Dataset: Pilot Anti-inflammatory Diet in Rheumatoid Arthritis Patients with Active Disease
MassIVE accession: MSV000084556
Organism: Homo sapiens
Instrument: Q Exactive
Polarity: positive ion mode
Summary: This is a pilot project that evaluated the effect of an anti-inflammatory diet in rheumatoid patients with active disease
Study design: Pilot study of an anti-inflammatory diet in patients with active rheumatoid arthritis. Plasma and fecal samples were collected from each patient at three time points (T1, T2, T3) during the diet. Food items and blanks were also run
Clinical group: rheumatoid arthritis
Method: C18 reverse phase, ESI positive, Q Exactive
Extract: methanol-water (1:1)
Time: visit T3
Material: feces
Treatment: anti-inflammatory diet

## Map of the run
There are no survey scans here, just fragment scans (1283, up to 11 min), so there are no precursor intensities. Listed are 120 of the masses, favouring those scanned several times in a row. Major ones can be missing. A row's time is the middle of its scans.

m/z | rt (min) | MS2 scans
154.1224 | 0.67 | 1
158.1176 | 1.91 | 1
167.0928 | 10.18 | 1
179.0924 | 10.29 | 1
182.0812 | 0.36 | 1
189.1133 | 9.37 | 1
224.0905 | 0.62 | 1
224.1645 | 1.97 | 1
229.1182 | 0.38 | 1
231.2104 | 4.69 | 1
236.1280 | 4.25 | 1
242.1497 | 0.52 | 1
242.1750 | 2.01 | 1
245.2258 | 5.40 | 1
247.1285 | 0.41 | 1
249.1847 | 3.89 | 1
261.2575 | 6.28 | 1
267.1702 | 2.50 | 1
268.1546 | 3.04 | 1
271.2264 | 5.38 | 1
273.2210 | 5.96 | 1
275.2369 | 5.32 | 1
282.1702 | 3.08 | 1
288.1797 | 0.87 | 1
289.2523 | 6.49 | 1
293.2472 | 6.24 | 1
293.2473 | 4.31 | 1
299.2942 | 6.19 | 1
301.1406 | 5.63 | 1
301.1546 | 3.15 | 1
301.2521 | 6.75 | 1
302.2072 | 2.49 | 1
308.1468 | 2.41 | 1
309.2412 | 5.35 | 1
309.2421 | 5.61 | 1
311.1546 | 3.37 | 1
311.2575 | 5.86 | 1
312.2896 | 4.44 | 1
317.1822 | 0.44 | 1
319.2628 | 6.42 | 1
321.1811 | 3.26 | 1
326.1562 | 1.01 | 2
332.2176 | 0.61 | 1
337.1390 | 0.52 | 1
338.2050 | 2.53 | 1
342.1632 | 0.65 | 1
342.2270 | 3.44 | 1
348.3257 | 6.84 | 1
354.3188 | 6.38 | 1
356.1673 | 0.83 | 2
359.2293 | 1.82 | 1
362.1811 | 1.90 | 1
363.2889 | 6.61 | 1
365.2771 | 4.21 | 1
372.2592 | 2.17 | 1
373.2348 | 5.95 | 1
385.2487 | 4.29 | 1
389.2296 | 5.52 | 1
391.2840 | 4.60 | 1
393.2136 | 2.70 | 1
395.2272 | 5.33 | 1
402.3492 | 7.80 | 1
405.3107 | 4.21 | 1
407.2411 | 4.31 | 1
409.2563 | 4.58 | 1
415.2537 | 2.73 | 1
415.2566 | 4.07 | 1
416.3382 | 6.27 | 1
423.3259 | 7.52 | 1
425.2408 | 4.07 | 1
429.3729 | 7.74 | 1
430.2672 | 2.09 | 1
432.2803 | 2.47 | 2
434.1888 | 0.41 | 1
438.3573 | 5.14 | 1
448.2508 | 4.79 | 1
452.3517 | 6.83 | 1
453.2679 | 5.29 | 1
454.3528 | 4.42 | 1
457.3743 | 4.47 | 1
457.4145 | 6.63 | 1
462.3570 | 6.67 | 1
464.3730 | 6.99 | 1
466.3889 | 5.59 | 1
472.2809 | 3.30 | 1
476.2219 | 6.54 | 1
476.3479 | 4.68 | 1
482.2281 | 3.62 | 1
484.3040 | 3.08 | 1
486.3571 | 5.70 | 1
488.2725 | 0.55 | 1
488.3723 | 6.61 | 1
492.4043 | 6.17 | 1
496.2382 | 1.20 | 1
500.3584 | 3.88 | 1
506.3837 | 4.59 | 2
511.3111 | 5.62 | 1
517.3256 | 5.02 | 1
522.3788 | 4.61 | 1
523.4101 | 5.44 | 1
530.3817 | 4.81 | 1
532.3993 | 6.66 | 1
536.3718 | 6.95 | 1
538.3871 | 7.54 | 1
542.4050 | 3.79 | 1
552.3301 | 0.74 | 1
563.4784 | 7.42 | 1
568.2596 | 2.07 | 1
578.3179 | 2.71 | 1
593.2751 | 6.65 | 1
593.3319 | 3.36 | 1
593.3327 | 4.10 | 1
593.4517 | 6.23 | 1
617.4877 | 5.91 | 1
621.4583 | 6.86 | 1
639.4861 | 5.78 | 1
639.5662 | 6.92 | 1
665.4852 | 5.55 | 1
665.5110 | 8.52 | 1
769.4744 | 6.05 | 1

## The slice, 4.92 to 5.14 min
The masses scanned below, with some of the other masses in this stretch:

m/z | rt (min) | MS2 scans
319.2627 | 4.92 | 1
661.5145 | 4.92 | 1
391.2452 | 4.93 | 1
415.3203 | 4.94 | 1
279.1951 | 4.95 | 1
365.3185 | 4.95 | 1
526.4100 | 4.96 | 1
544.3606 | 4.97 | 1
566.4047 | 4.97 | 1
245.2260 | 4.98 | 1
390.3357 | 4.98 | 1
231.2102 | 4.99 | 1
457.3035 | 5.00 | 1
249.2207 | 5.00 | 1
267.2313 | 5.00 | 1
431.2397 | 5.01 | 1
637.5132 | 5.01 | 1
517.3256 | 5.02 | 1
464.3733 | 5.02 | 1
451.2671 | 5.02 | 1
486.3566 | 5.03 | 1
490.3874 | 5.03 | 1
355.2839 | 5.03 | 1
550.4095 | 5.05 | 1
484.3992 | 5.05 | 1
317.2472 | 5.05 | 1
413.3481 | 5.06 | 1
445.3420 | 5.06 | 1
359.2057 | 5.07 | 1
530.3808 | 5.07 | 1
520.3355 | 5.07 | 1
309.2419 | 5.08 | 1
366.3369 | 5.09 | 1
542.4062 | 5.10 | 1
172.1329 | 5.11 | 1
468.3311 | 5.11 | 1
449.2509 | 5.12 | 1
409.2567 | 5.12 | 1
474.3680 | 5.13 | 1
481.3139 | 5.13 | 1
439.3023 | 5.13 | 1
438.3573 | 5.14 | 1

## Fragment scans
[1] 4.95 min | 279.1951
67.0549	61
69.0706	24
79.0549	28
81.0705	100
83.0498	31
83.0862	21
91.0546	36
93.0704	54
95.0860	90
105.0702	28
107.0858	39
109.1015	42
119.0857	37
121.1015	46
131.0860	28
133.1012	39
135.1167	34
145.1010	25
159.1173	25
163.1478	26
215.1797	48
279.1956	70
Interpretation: The ion is C17H27O3+. (p = 0.99).
Assigned peaks: 279.1956 = C17H27O3+ precursor; 215.1797 = C16H23+ (CH2O2 + H2O lost); 163.1478 = C12H19+; 159.1173 = C12H15+; 145.1010 = C11H13+; 135.1167 = C10H15+; 133.1012 = C10H13+; 131.0860 = C10H11+; 121.1015 = C9H13+; 119.0857 = C9H11+; 109.1015 = C8H13+; 107.0858 = C8H11+; 105.0702 = C8H9+; 95.0860 = C7H11+; 93.0704 = C7H9+; 91.0546 = C7H7+; 83.0862 = C6H11+; 83.0498 = C5H7O+; 81.0705 = C6H9+; 79.0549 = C6H7+; 69.0706 = C5H9+; 67.0549 = C5H7+

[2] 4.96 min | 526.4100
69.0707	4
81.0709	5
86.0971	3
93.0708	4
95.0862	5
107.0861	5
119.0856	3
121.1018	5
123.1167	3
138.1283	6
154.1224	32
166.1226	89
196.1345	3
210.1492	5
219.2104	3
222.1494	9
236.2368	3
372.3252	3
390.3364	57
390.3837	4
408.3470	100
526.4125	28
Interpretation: The ion is C30H56NO6+. (p = 0.93).
Assigned peaks: 526.4125 = C30H56NO6+ precursor; 408.3470 = C25H46NO3+; 390.3364 = C25H44NO2+; 222.1494 = C13H20NO2+; 210.1492 = C12H20NO2+; 166.1226 = C10H16NO+; 154.1224 = C9H16NO+; 138.1283 = C9H16N+; 121.1018 = C9H13+; 107.0861 = C8H11+; 95.0862 = C7H11+; 81.0709 = C6H9+; 69.0707 = C5H9+

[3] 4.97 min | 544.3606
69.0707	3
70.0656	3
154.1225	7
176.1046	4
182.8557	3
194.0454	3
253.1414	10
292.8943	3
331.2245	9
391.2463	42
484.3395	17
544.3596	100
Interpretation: Tentative composition C30H51NNaO6+. This ion alone may not settle the call. (p = 0.88).
Assigned peaks: 544.3596 = C30H51NNaO6+ precursor; 484.3395 = C28H47NNaO4+ (C2H4O2 lost); 391.2463 = C21H36NaO5+; 331.2245 = C19H32NaO3+; 253.1414 = C12H22NaO4+; 194.0454 = C9H8NO4+; 176.1046 = C9H15NNaO+; 154.1225 = C9H16NO+; 70.0656 = C4H8N+; 69.0707 = C5H9+

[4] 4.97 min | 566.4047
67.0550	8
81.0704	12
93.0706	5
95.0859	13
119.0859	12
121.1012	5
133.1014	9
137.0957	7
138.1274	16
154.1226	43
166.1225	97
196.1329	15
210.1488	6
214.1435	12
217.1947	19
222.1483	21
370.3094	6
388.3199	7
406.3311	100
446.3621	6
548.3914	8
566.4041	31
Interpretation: Tentative composition C32H56NO7+. (p = 0.70).
Assigned peaks: 566.4041 = C32H56NO7+ precursor; 446.3621 = C28H48NO3+; 406.3311 = C25H44NO3+; 222.1483 = C13H20NO2+; 217.1947 = C16H25+; 214.1435 = C11H20NO3+; 210.1488 = C12H20NO2+; 196.1329 = C11H18NO2+; 166.1225 = C10H16NO+; 154.1226 = C9H16NO+; 138.1274 = C9H16N+; 137.0957 = C9H13O+; 133.1014 = C10H13+; 121.1012 = C9H13+; 119.0859 = C9H11+; 95.0859 = C7H11+; 93.0706 = C7H9+; 81.0704 = C6H9+; 67.0550 = C5H7+

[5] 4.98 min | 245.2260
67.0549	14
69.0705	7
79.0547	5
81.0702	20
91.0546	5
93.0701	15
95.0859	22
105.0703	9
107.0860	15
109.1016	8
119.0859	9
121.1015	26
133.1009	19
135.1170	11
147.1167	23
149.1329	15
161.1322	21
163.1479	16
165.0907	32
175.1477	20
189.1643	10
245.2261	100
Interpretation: The ion is C18H29+. (p = 1.00).
Assigned peaks: 245.2261 = C18H29+ precursor; 189.1643 = C14H21+ (C4H8 lost); 175.1477 = C13H19+ (C5H10 lost); 163.1479 = C12H19+ (C6H10 lost); 161.1322 = C12H17+ (C6H12 lost); 149.1329 = C11H17+ (C7H12 lost); 147.1167 = C11H15+ (C7H14 lost); 135.1170 = C10H15+; 133.1009 = C10H13+; 121.1015 = C9H13+; 119.0859 = C9H11+; 109.1016 = C8H13+; 107.0860 = C8H11+; 105.0703 = C8H9+; 95.0859 = C7H11+; 93.0701 = C7H9+; 91.0546 = C7H7+; 81.0702 = C6H9+; 79.0547 = C6H7+; 69.0705 = C5H9+; 67.0549 = C5H7+

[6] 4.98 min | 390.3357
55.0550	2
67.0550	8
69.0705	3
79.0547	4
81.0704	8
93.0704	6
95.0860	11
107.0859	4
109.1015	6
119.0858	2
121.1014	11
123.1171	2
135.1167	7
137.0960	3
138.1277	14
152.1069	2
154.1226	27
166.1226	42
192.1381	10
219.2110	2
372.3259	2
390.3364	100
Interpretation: The ion is C25H44NO2+. (p = 0.97).
Assigned peaks: 390.3364 = C25H44NO2+ precursor; 372.3259 = C25H42NO+ (H2O lost); 219.2110 = C16H27+; 192.1381 = C12H18NO+; 166.1226 = C10H16NO+; 154.1226 = C9H16NO+; 152.1069 = C9H14NO+; 138.1277 = C9H16N+; 137.0960 = C9H13O+; 135.1167 = C10H15+; 123.1171 = C9H15+; 121.1014 = C9H13+; 119.0858 = C9H11+; 109.1015 = C8H13+; 107.0859 = C8H11+; 95.0860 = C7H11+; 93.0704 = C7H9+; 81.0704 = C6H9+; 79.0547 = C6H7+; 69.0705 = C5H9+; 67.0550 = C5H7+; 55.0550 = C4H7+

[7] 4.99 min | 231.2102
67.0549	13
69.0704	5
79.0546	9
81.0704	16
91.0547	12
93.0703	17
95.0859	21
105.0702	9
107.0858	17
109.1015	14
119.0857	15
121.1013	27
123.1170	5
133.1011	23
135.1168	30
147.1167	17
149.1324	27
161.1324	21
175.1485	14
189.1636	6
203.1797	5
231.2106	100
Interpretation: The ion is C17H27+. (p = 1.00).
Assigned peaks: 231.2106 = C17H27+ precursor; 203.1797 = C15H23+ (C2H4 lost); 189.1636 = C14H21+ (C3H6 lost); 175.1485 = C13H19+ (C4H8 lost); 161.1324 = C12H17+ (C5H10 lost); 149.1324 = C11H17+ (C6H10 lost); 147.1167 = C11H15+ (C6H12 lost); 135.1168 = C10H15+ (C7H12 lost); 133.1011 = C10H13+ (C7H14 lost); 123.1170 = C9H15+; 121.1013 = C9H13+; 119.0857 = C9H11+; 109.1015 = C8H13+; 107.0858 = C8H11+; 105.0702 = C8H9+; 95.0859 = C7H11+; 93.0703 = C7H9+; 91.0547 = C7H7+; 81.0704 = C6H9+; 79.0546 = C6H7+; 69.0704 = C5H9+; 67.0549 = C5H7+

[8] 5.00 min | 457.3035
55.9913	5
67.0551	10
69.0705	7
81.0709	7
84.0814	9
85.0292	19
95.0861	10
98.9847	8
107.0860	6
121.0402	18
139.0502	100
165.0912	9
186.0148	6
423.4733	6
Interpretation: Low-mass fragments fit 139.0502 C6H7N2O2+, 107.0860 C8H11+, 95.0861 C7H11+, 84.0814 C5H10N+, 69.0705 C5H9+. Tentative formulas, best first: C20H46N2O7P+ 0.44.

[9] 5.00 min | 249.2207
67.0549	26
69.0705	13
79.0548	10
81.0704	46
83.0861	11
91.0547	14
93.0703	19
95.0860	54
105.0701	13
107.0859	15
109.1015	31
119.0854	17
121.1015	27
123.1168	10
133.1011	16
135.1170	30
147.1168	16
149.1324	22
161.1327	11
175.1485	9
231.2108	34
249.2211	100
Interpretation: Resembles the [M+H-H2O]+ spectrum of FA 16:1 (m/z 237.2213); the precursor differs by +C. Ion formula C17H29O+. The formula is firmer than the structure.
Assigned peaks: 249.2211 = C17H29O+ precursor; 231.2108 = C17H27+ (H2O lost); 175.1485 = C13H19+ (C4H10O lost); 161.1327 = C12H17+ (C5H12O lost); 149.1324 = C11H17+; 147.1168 = C11H15+; 135.1170 = C10H15+; 133.1011 = C10H13+; 123.1168 = C9H15+; 121.1015 = C9H13+; 119.0854 = C9H11+; 109.1015 = C8H13+; 107.0859 = C8H11+; 105.0701 = C8H9+; 95.0860 = C7H11+; 93.0703 = C7H9+; 91.0547 = C7H7+; 83.0861 = C6H11+; 81.0704 = C6H9+; 79.0548 = C6H7+; 69.0705 = C5H9+; 67.0549 = C5H7+

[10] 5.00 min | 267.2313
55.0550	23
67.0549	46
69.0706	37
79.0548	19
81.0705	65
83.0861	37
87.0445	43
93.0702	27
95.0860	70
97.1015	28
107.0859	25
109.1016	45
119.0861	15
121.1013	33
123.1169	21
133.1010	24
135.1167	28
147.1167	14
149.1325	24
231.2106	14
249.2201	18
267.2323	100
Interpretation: The ion is C17H31O2+. (p = 1.00).
Assigned peaks: 267.2323 = C17H31O2+ precursor; 231.2106 = C17H27+ (2 H2O lost); 149.1325 = C11H17+; 135.1167 = C10H15+; 133.1010 = C10H13+; 123.1169 = C9H15+; 121.1013 = C9H13+; 119.0861 = C9H11+; 109.1016 = C8H13+; 107.0859 = C8H11+; 97.1015 = C7H13+; 95.0860 = C7H11+; 93.0702 = C7H9+; 87.0445 = C4H7O2+; 83.0861 = C6H11+; 81.0705 = C6H9+; 79.0548 = C6H7+; 69.0706 = C5H9+; 67.0549 = C5H7+; 55.0550 = C4H7+

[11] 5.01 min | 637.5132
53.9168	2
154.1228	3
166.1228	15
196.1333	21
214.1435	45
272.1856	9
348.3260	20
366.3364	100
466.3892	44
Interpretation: Low-mass fragments fit 166.1228 C10H16NO+. Tentative formulas, best first: C37H69N2O6+ 0.23.

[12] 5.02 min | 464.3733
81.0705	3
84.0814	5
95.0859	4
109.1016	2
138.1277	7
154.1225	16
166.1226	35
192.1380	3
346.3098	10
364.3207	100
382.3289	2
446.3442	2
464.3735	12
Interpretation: The ion is C28H50NO4+. (p = 0.95).
Assigned peaks: 464.3735 = C28H50NO4+ precursor; 364.3207 = C23H42NO2+; 346.3098 = C23H40NO+; 166.1226 = C10H16NO+; 154.1225 = C9H16NO+; 138.1277 = C9H16N+; 95.0859 = C7H11+; 84.0814 = C5H10N+

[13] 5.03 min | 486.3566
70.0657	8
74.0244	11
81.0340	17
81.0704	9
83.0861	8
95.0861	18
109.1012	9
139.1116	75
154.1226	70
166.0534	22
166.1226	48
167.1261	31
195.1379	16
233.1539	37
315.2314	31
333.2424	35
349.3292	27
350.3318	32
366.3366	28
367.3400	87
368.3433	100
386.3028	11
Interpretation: Low-mass fragments fit 166.1226 C10H16NO+, 154.1226 C9H16NO+, 139.1116 C9H15O+, 109.1012 C8H13+, 95.0861 C7H11+, 83.0861 C6H11+, 81.0704 C6H9+, 81.0340 C5H5O+, 70.0657 C4H8N+.

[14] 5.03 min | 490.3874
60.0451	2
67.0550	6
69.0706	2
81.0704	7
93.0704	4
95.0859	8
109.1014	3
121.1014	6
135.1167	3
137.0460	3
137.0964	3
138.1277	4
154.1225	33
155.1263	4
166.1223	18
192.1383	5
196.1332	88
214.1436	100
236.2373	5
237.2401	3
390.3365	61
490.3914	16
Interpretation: The ion is C30H52NO4+. (p = 0.93).
Assigned peaks: 490.3914 = C30H52NO4+ precursor; 390.3365 = C25H44NO2+; 236.2373 = C16H30N+; 214.1436 = C11H20NO3+; 196.1332 = C11H18NO2+; 192.1383 = C12H18NO+; 166.1223 = C10H16NO+; 154.1225 = C9H16NO+; 121.1014 = C9H13+; 95.0859 = C7H11+; 81.0704 = C6H9+; 67.0550 = C5H7+

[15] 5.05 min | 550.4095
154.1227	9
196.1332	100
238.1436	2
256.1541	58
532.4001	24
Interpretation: The ion is C32H56NO6+. (p = 0.95).
Assigned peaks: 532.4001 = C32H54NO5+ (H2O lost); 256.1541 = C13H22NO4+; 196.1332 = C11H18NO2+; 154.1227 = C9H16NO+

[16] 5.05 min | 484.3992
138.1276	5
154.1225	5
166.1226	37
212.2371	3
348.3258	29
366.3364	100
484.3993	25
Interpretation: The ion is C28H54NO5+. (p = 0.97).
Assigned peaks: 484.3993 = C28H54NO5+ precursor; 366.3364 = C23H44NO2+; 348.3258 = C23H42NO+; 166.1226 = C10H16NO+; 154.1225 = C9H16NO+; 138.1276 = C9H16N+

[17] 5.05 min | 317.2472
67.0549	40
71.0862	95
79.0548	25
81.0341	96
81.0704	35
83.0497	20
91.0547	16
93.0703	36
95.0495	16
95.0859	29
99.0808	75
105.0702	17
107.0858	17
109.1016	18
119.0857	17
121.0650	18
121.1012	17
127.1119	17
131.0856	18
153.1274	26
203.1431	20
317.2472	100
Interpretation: The ion is C21H33O2+. (p = 0.99).
Possible structures for C21H32O2 [M+H]+ (probability): CCCCCC(=O)C=CC=CCCCCCCCc1ccco1 (in silico): 0.11; other: 0.89
Assigned peaks: 317.2472 = C21H33O2+ precursor; 203.1431 = C14H19O+; 153.1274 = C10H17O+; 131.0856 = C10H11+; 127.1119 = C8H15O+; 121.1012 = C9H13+; 121.0650 = C8H9O+; 119.0857 = C9H11+; 109.1016 = C8H13+; 107.0858 = C8H11+; 105.0702 = C8H9+; 99.0808 = C6H11O+; 95.0859 = C7H11+; 95.0495 = C6H7O+; 93.0703 = C7H9+; 91.0547 = C7H7+; 83.0497 = C5H7O+; 81.0704 = C6H9+; 81.0341 = C5H5O+; 79.0548 = C6H7+; 71.0862 = C5H11+; 67.0549 = C5H7+

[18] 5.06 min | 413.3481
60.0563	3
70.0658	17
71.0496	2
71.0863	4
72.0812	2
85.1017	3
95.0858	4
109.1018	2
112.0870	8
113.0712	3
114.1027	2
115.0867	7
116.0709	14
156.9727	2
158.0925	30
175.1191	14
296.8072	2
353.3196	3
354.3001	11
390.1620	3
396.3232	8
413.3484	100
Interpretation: C22H44N4O3, seen as [M+H]+. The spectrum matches C16:0 N-Acyl Arginine, CCCCCCCCCCCCCCCC(=O)NC(CCCN=C(N)N)C(=O)O (MSI level 2). Chain isomers are possible.
Assigned peaks: 413.3484 = C22H45N4O3+ precursor; 396.3232 = C22H42N3O3+ (NH3 lost); 354.3001 = C21H40NO3+ (CH5N3 lost); 175.1191 = C6H15N4O2+; 158.0925 = C6H12N3O2+; 116.0709 = C5H10NO2+; 115.0867 = C5H11N2O+; 114.1027 = C5H12N3+; 113.0712 = C5H9N2O+; 112.0870 = C5H10N3+; 109.1018 = C8H13+; 95.0858 = C7H11+; 85.1017 = C6H13+; 72.0812 = C4H10N+; 71.0863 = C5H11+; 71.0496 = C4H7O+; 70.0658 = C4H8N+

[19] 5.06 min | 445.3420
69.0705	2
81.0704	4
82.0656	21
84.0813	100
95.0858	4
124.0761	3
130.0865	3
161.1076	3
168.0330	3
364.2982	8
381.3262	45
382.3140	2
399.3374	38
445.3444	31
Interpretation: The ion is C27H45N2O3+. (p = 0.99).
Assigned peaks: 445.3444 = C27H45N2O3+ precursor; 399.3374 = C26H43N2O+ (CH2O2 lost); 381.3262 = C26H41N2+ (CH2O2 + H2O lost); 84.0813 = C5H10N+; 82.0656 = C5H8N+

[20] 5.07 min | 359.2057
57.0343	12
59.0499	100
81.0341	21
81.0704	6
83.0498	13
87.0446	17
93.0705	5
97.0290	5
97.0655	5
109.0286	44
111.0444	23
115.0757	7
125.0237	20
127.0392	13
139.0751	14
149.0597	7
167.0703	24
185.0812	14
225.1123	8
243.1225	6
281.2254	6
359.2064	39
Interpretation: C18H31O7+; most likely C18H30O7 as [M+H]+. No structure assigned. (p = 0.79).
Assigned peaks: 359.2064 = C18H31O7+ precursor; 243.1225 = C12H19O5+; 225.1123 = C12H17O4+; 185.0812 = C9H13O4+; 167.0703 = C9H11O3+; 149.0597 = C9H9O2+; 139.0751 = C8H11O2+; 127.0392 = C6H7O3+; 125.0237 = C6H5O3+; 115.0757 = C6H11O2+; 111.0444 = C6H7O2+; 109.0286 = C6H5O2+; 97.0655 = C6H9O+; 97.0290 = C5H5O2+; 93.0705 = C7H9+; 87.0446 = C4H7O2+; 83.0498 = C5H7O+; 81.0704 = C6H9+; 81.0341 = C5H5O+; 59.0499 = C3H7O+; 57.0343 = C3H5O+

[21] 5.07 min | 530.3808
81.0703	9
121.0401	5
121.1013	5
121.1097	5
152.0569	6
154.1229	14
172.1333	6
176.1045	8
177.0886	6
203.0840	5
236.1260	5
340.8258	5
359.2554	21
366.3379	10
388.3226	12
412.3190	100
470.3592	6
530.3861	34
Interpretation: Tentative composition C30H53NNaO5+. This ion alone may not settle the call. (p = 0.86).
Assigned peaks: 530.3861 = C30H53NNaO5+ precursor; 412.3190 = C25H43NNaO2+; 388.3226 = C25H42NO2+; 366.3379 = C23H44NO2+; 359.2554 = C21H36NaO3+; 236.1260 = C11H19NNaO3+; 177.0886 = C9H14NaO2+; 176.1045 = C9H15NNaO+; 172.1333 = C9H18NO2+; 154.1229 = C9H16NO+; 121.1013 = C9H13+; 81.0703 = C6H9+

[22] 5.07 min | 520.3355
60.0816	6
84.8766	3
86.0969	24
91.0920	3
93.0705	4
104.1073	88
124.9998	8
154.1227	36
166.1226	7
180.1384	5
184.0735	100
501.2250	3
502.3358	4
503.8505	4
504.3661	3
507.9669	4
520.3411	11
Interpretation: Low-mass fragments fit 166.1226 C10H16NO+, 154.1227 C9H16NO+, 104.1073 C5H14NO+, 86.0969 C5H12N+.

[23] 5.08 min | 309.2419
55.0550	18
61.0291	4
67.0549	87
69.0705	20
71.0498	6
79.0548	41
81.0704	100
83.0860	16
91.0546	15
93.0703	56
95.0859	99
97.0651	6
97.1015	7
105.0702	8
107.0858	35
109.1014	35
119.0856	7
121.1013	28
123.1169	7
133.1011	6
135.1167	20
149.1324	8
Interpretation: The ion is C19H33O3+. (p = 1.00).
Assigned peaks: 149.1324 = C11H17+; 135.1167 = C10H15+; 133.1011 = C10H13+; 123.1169 = C9H15+; 121.1013 = C9H13+; 119.0856 = C9H11+; 109.1014 = C8H13+; 107.0858 = C8H11+; 105.0702 = C8H9+; 97.1015 = C7H13+; 97.0651 = C6H9O+; 95.0859 = C7H11+; 93.0703 = C7H9+; 91.0546 = C7H7+; 83.0860 = C6H11+; 81.0704 = C6H9+; 79.0548 = C6H7+; 71.0498 = C4H7O+; 69.0705 = C5H9+; 67.0549 = C5H7+; 55.0550 = C4H7+

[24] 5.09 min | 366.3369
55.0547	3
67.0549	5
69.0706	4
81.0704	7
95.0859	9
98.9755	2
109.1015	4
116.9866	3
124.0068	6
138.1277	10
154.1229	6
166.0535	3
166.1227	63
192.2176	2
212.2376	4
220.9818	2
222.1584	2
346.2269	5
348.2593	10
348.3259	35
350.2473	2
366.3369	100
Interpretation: The ion is C23H44NO2+. (p = 0.97).
Assigned peaks: 366.3369 = C23H44NO2+ precursor; 348.3259 = C23H42NO+ (H2O lost); 212.2376 = C14H30N+; 166.1227 = C10H16NO+; 154.1229 = C9H16NO+; 138.1277 = C9H16N+; 109.1015 = C8H13+; 95.0859 = C7H11+; 81.0704 = C6H9+; 69.0706 = C5H9+; 67.0549 = C5H7+; 55.0547 = C4H7+

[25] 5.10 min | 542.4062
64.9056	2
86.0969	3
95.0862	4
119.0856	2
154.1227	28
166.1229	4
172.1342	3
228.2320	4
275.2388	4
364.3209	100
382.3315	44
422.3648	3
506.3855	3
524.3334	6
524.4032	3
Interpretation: Low-mass fragments fit 154.1227 C9H16NO+. Tentative formulas, best first: C30H56NO7+ 0.40.

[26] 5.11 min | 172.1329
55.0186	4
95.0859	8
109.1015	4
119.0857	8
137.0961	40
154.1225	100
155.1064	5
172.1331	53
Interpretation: [M+H]+, C9H17NO2, NCC1(CC(=O)O)CCCCC1, gabapentin [level 2].
Assigned peaks: 172.1331 = C9H18NO2+ precursor; 155.1064 = C9H15O2+ (NH3 lost); 154.1225 = C9H16NO+ (H2O lost); 137.0961 = C9H13O+ (H2O + NH3 lost); 119.0857 = C9H11+ (2 H2O + NH3 lost); 109.1015 = C8H13+ (CH5NO2 lost); 95.0859 = C7H11+ (C2H7NO2 lost); 55.0186 = C3H3O+

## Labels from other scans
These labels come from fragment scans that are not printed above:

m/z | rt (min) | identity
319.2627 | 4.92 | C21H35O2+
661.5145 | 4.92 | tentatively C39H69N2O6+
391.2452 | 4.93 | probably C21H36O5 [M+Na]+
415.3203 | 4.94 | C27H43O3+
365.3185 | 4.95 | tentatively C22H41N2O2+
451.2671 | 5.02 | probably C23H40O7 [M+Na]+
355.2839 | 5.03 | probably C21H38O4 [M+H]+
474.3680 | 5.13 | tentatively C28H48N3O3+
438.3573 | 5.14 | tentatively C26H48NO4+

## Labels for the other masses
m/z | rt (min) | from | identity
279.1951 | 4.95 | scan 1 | C17H27O3+
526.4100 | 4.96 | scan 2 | C30H56NO6+
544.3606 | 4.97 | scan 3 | tentatively C30H51NNaO6+
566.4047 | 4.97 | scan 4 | tentatively C32H56NO7+
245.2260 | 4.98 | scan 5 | C18H29+
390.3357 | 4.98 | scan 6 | C25H44NO2+
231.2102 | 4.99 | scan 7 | C17H27+
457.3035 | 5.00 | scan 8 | unlabelled
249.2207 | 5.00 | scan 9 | C17H29O+
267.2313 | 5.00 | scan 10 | C17H31O2+
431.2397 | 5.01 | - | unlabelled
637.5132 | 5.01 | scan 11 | unlabelled
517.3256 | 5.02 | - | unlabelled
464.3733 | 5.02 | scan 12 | C28H50NO4+
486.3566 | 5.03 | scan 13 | unlabelled
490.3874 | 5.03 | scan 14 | C30H52NO4+
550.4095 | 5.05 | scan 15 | C32H56NO6+
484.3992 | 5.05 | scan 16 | C28H54NO5+
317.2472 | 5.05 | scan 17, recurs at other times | C21H33O2+ (perhaps background, or a peak's tail)
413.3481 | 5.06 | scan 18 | putatively C16:0 N-Acyl Arginine or an isomer, C22H44N4O3 [M+H]+
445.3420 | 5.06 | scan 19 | C27H45N2O3+
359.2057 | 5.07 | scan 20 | probably C18H30O7 [M+H]+
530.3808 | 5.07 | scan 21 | tentatively C30H53NNaO5+
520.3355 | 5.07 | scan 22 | unlabelled
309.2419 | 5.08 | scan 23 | C19H33O3+
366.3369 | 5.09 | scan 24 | C23H44NO2+
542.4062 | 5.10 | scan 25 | unlabelled
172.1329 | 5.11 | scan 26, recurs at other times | putatively gabapentin, C9H17NO2 [M+H]+ (perhaps background, or a peak's tail)
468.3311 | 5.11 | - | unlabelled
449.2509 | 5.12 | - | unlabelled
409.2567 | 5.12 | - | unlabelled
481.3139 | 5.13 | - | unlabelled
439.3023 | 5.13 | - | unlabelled